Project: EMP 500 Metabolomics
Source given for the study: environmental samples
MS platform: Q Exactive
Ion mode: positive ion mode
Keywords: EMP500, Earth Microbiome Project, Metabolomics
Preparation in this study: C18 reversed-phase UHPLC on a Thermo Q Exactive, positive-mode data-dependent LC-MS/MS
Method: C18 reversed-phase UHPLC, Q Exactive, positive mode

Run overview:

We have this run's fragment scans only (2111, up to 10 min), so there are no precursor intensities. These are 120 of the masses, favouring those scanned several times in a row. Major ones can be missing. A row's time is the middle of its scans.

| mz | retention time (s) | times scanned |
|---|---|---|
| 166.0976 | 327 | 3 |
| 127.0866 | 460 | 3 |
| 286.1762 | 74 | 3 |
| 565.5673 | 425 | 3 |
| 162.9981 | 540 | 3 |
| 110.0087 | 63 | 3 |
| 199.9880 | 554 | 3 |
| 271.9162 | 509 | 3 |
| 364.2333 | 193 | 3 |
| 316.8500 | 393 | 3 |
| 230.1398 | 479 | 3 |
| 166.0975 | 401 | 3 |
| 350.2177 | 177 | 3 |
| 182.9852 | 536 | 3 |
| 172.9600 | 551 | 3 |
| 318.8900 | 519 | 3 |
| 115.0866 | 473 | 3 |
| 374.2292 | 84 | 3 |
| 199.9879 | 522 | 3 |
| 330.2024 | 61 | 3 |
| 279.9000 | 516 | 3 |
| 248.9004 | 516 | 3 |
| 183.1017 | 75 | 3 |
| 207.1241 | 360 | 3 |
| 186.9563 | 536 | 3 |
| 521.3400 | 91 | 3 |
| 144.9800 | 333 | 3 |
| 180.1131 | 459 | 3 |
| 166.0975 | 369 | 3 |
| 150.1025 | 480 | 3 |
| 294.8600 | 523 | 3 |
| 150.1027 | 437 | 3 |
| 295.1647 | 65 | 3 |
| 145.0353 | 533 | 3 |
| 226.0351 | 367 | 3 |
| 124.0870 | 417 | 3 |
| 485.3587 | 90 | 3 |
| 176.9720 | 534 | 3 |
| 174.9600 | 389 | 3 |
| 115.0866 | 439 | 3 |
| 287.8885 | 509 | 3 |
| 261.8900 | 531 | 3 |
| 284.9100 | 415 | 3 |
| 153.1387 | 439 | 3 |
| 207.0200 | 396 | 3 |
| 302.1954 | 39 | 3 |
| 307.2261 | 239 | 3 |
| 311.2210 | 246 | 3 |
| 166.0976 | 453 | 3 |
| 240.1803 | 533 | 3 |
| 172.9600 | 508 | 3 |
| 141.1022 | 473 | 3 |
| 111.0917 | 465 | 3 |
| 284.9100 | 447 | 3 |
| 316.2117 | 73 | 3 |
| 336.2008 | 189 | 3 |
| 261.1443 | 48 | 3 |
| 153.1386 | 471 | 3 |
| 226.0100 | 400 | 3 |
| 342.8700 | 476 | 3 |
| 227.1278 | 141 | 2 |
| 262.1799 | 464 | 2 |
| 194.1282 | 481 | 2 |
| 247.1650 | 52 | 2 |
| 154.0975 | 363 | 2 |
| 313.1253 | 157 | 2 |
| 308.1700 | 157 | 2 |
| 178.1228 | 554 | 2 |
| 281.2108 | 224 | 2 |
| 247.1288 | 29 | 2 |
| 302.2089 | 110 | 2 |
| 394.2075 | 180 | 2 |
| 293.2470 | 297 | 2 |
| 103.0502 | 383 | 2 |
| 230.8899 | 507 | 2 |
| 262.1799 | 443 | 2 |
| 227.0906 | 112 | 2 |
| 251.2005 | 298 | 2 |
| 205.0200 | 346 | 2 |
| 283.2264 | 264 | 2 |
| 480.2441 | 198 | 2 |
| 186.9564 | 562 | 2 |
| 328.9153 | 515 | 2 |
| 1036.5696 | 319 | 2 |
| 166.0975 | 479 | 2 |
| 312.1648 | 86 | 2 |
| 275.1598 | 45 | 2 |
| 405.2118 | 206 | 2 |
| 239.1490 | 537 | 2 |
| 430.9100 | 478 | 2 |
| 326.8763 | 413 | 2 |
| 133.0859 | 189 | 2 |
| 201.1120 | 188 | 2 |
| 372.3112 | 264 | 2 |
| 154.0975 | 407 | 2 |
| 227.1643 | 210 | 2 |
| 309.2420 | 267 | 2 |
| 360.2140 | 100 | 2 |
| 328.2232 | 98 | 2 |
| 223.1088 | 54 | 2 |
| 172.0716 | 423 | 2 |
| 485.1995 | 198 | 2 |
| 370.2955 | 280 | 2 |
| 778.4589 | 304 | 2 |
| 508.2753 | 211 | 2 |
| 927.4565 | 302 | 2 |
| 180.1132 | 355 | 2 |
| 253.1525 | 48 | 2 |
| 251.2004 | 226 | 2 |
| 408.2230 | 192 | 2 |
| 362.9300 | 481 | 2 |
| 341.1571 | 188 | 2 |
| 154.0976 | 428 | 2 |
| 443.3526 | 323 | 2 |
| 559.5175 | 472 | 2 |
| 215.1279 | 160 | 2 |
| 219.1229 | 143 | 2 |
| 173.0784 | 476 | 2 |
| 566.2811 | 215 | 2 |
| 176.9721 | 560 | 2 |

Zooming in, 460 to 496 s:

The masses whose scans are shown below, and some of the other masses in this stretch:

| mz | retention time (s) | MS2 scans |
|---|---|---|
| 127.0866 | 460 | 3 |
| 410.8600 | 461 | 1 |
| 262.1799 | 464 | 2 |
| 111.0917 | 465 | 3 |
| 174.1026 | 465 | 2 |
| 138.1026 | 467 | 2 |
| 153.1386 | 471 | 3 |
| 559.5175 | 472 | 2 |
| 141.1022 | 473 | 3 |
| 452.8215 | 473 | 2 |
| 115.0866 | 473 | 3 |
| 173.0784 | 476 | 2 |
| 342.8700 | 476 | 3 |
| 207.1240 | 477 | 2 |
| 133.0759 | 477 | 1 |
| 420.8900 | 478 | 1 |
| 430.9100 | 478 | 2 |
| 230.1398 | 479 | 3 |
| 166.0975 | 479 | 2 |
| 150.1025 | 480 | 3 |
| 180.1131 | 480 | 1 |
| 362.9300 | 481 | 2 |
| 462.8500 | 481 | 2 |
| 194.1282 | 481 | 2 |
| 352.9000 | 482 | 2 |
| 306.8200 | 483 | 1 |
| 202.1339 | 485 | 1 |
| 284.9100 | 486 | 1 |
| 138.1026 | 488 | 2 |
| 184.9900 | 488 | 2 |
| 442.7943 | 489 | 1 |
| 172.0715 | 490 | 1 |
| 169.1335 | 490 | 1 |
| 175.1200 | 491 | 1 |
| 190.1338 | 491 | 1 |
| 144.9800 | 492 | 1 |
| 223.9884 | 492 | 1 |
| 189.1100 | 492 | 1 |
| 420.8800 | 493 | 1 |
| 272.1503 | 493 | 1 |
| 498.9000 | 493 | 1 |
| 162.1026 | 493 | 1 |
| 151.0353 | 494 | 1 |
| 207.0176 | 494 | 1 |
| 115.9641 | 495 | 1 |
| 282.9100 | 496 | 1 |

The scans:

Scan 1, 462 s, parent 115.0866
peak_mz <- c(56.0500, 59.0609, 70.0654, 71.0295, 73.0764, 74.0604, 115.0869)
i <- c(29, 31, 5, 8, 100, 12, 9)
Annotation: Likely formula C5H10N2O ([M+H]+, ion C5H11N2O+). Confidence 0.90.
Peak assignments:
  56.0500 = C3H6N+ (loss of C2H5NO)
  59.0609 = C2H7N2+ (loss of C3H4O)
  70.0654 = C4H8N+ (loss of CH3NO)
  73.0764 = C3H9N2+ (loss of C2H2O)
  74.0604 = C3H8NO+ (loss of C2H3N)
  115.0869 = C5H11N2O+ (precursor)
Structure candidates for C5H10N2O [M+H]+, most likely first:
  N-(1-aminopropylidene)acetamide, CCC(N)=NC(C)=O 0.11
  N-ethanimidoyl-N-methylacetamide, CC(=N)N(C)C(C)=O 0.05
  not listed 0.84

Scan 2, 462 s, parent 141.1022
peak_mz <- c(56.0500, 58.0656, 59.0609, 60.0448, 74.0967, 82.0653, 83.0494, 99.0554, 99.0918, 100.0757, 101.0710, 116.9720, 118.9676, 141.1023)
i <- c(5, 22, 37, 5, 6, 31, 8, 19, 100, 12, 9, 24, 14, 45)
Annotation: Likely formula C7H12N2O ([M+H]+, ion C7H13N2O+). Confidence 0.91.
Peak assignments:
  56.0500 = C3H6N+ (loss of C4H7NO)
  58.0656 = C3H8N+ (loss of C4H5NO)
  59.0609 = C2H7N2+ (loss of C5H6O)
  60.0448 = C2H6NO+ (loss of C5H7N)
  74.0967 = C4H12N+ (loss of C3HNO)
  82.0653 = C5H8N+ (loss of C2H5NO)
  83.0494 = C5H7O+ (loss of C2H6N2)
  99.0554 = C4H7N2O+ (loss of C3H6)
  99.0918 = C5H11N2+ (loss of C2H2O)
  100.0757 = C5H10NO+ (loss of C2H3N)
  101.0710 = C4H9N2O+ (loss of C3H4)
  141.1023 = C7H13N2O+ (precursor)

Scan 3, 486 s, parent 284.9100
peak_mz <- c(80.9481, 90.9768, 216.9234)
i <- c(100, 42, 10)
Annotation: Reads as inorganic or metal-containing ion. Confidence 0.80.

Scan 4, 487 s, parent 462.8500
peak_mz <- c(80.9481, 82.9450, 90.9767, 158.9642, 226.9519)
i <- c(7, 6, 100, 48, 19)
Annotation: Reads as salt cluster ion (C4H8O10Cl2Na6K+). Confidence 0.87.

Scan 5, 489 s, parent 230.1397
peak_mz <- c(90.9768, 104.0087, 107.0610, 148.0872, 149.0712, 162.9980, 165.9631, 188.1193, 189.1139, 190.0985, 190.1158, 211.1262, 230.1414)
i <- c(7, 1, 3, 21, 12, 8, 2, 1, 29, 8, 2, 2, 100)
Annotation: Tentative composition C12H16N5+. Confidence 0.81.
Peak assignments:
  107.0610 = C6H7N2+
  148.0872 = C8H10N3+ (loss of C4H6N2)
  188.1193 = C11H14N3+ (loss of CH2N2)
  189.1139 = C10H13N4+ (loss of C2H3N)
  230.1414 = C12H16N5+ (precursor)

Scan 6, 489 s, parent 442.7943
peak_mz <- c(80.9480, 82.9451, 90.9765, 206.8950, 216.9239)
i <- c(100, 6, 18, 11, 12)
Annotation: Reads as inorganic or metal-containing ion. Confidence 0.80.

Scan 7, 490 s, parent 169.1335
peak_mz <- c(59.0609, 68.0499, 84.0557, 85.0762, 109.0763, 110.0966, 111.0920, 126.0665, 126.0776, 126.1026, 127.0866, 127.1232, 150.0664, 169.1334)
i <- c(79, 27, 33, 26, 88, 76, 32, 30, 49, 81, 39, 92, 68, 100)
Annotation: Likely formula C9H16N2O ([M+H]+, ion C9H17N2O+). Confidence 0.82.
Peak assignments:
  59.0609 = C2H7N2+
  68.0499 = C4H6N+
  85.0762 = C4H9N2+ (loss of C5H8O)
  109.0763 = C6H9N2+ (loss of C3H8O)
  110.0966 = C7H12N+ (loss of C2H5NO)
  111.0920 = C6H11N2+ (loss of C3H6O)
  127.0866 = C6H11N2O+ (loss of C3H6)
  127.1232 = C7H15N2+ (loss of C2H2O)
  169.1334 = C9H17N2O+ (precursor)

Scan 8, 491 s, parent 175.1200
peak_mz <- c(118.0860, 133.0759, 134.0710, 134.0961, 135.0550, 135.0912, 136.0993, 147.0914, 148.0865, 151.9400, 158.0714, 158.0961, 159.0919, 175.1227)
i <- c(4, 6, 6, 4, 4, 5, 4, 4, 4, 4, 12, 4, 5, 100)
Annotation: Tentative composition C11H15N2+.

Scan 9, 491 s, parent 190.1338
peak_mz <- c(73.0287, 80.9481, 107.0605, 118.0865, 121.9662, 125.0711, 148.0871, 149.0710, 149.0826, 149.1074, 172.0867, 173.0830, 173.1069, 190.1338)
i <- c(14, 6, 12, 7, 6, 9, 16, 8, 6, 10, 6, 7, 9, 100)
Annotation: Tentative composition C11H16N3+. This spectrum alone may not be enough to confirm it.

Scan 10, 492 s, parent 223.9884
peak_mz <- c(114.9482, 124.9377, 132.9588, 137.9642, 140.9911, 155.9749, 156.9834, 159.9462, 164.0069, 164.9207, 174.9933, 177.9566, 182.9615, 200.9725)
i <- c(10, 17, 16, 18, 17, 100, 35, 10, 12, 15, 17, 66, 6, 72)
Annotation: Reads as inorganic or metal-containing ion. Confidence 0.80.

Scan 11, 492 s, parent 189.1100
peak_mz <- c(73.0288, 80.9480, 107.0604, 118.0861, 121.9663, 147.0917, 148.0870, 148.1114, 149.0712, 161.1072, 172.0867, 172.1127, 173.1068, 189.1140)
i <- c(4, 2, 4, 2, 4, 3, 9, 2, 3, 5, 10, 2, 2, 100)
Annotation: Low-mass fragments fit 118.0861 C5H12NO2+, 107.0604 C6H7N2+. No confident formula. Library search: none.

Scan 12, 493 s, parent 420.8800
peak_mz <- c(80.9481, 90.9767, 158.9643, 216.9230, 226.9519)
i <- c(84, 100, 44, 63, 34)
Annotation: Reads as inorganic or metal-containing ion. Confidence 0.80.

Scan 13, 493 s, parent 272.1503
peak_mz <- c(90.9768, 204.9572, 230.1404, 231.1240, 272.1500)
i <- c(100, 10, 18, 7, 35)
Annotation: Tentative composition C14H18N5O+. Some main peaks are unassigned, so the spectrum may be mixed.

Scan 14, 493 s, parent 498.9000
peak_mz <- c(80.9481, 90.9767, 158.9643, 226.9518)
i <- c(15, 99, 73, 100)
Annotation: Reads as salt cluster ion. Confidence 0.96.

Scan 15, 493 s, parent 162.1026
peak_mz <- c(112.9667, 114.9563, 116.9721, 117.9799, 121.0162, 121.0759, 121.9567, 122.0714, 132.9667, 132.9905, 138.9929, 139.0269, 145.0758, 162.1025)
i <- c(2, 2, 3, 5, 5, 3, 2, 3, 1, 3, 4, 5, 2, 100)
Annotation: Ion formula C9H12N3+; adduct and structure open. A better scan would help confirm this.

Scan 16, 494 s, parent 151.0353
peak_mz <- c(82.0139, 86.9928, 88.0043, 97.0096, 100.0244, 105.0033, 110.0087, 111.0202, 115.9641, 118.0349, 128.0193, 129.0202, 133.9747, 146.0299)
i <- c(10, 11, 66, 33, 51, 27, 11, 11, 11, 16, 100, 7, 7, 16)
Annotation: Reads as magnesium adduct ion (MgC5H7N2O2+). A better scan would help confirm this. Confidence 0.80.

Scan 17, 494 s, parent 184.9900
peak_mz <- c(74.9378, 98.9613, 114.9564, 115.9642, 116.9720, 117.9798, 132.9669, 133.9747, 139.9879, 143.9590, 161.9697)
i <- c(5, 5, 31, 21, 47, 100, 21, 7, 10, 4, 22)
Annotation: Reads as inorganic or metal-containing ion. Confidence 0.80.

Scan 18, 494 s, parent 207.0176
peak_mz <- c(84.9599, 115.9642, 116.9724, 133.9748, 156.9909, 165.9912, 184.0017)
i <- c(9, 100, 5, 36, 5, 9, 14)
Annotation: Reads as inorganic or metal-containing ion. A better scan would help confirm this. Confidence 0.78.

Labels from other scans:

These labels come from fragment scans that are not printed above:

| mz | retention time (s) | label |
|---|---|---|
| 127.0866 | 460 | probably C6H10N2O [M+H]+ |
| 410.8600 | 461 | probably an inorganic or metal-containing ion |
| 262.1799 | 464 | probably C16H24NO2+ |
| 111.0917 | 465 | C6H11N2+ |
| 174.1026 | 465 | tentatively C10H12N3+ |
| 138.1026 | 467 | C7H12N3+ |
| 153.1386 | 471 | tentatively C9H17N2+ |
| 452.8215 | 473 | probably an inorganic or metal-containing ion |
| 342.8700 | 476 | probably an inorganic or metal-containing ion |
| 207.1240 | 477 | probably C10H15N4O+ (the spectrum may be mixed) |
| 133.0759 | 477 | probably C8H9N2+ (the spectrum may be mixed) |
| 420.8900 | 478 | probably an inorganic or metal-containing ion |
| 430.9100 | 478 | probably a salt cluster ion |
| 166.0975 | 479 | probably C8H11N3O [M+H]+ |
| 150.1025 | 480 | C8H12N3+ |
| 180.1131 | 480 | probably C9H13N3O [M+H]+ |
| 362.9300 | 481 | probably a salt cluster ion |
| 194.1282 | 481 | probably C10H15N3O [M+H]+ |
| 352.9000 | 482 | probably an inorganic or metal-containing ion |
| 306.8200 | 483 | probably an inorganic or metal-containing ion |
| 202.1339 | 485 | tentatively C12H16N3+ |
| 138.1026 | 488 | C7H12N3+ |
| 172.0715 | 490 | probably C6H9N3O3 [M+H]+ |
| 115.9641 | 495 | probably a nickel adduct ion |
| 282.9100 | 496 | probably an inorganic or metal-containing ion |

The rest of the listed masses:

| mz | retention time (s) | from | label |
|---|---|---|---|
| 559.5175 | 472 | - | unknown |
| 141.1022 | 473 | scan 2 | probably C7H12N2O [M+H]+ |
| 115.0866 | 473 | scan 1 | probably C5H10N2O [M+H]+ |
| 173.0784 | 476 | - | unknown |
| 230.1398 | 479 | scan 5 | tentatively C12H16N5+ |
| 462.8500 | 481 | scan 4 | probably a salt cluster ion |
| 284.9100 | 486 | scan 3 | probably an inorganic or metal-containing ion |
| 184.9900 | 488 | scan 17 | probably an inorganic or metal-containing ion |
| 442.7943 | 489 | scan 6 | probably an inorganic or metal-containing ion |
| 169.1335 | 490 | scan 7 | probably C9H16N2O [M+H]+ |
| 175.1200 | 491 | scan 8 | tentatively C11H15N2+ |
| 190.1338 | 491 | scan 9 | tentatively C11H16N3+ |
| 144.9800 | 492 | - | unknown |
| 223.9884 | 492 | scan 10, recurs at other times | probably an inorganic or metal-containing ion (perhaps background, or a peak's tail) |
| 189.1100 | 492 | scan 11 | unknown |
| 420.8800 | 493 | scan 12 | probably an inorganic or metal-containing ion |
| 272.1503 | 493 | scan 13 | tentatively C14H18N5O+ (the spectrum may be mixed) |
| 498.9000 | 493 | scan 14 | probably a salt cluster ion |
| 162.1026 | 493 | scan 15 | probably C9H12N3+ |
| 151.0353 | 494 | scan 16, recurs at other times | probably a magnesium adduct ion (perhaps background, or a peak's tail) |
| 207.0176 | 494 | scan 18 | probably an inorganic or metal-containing ion |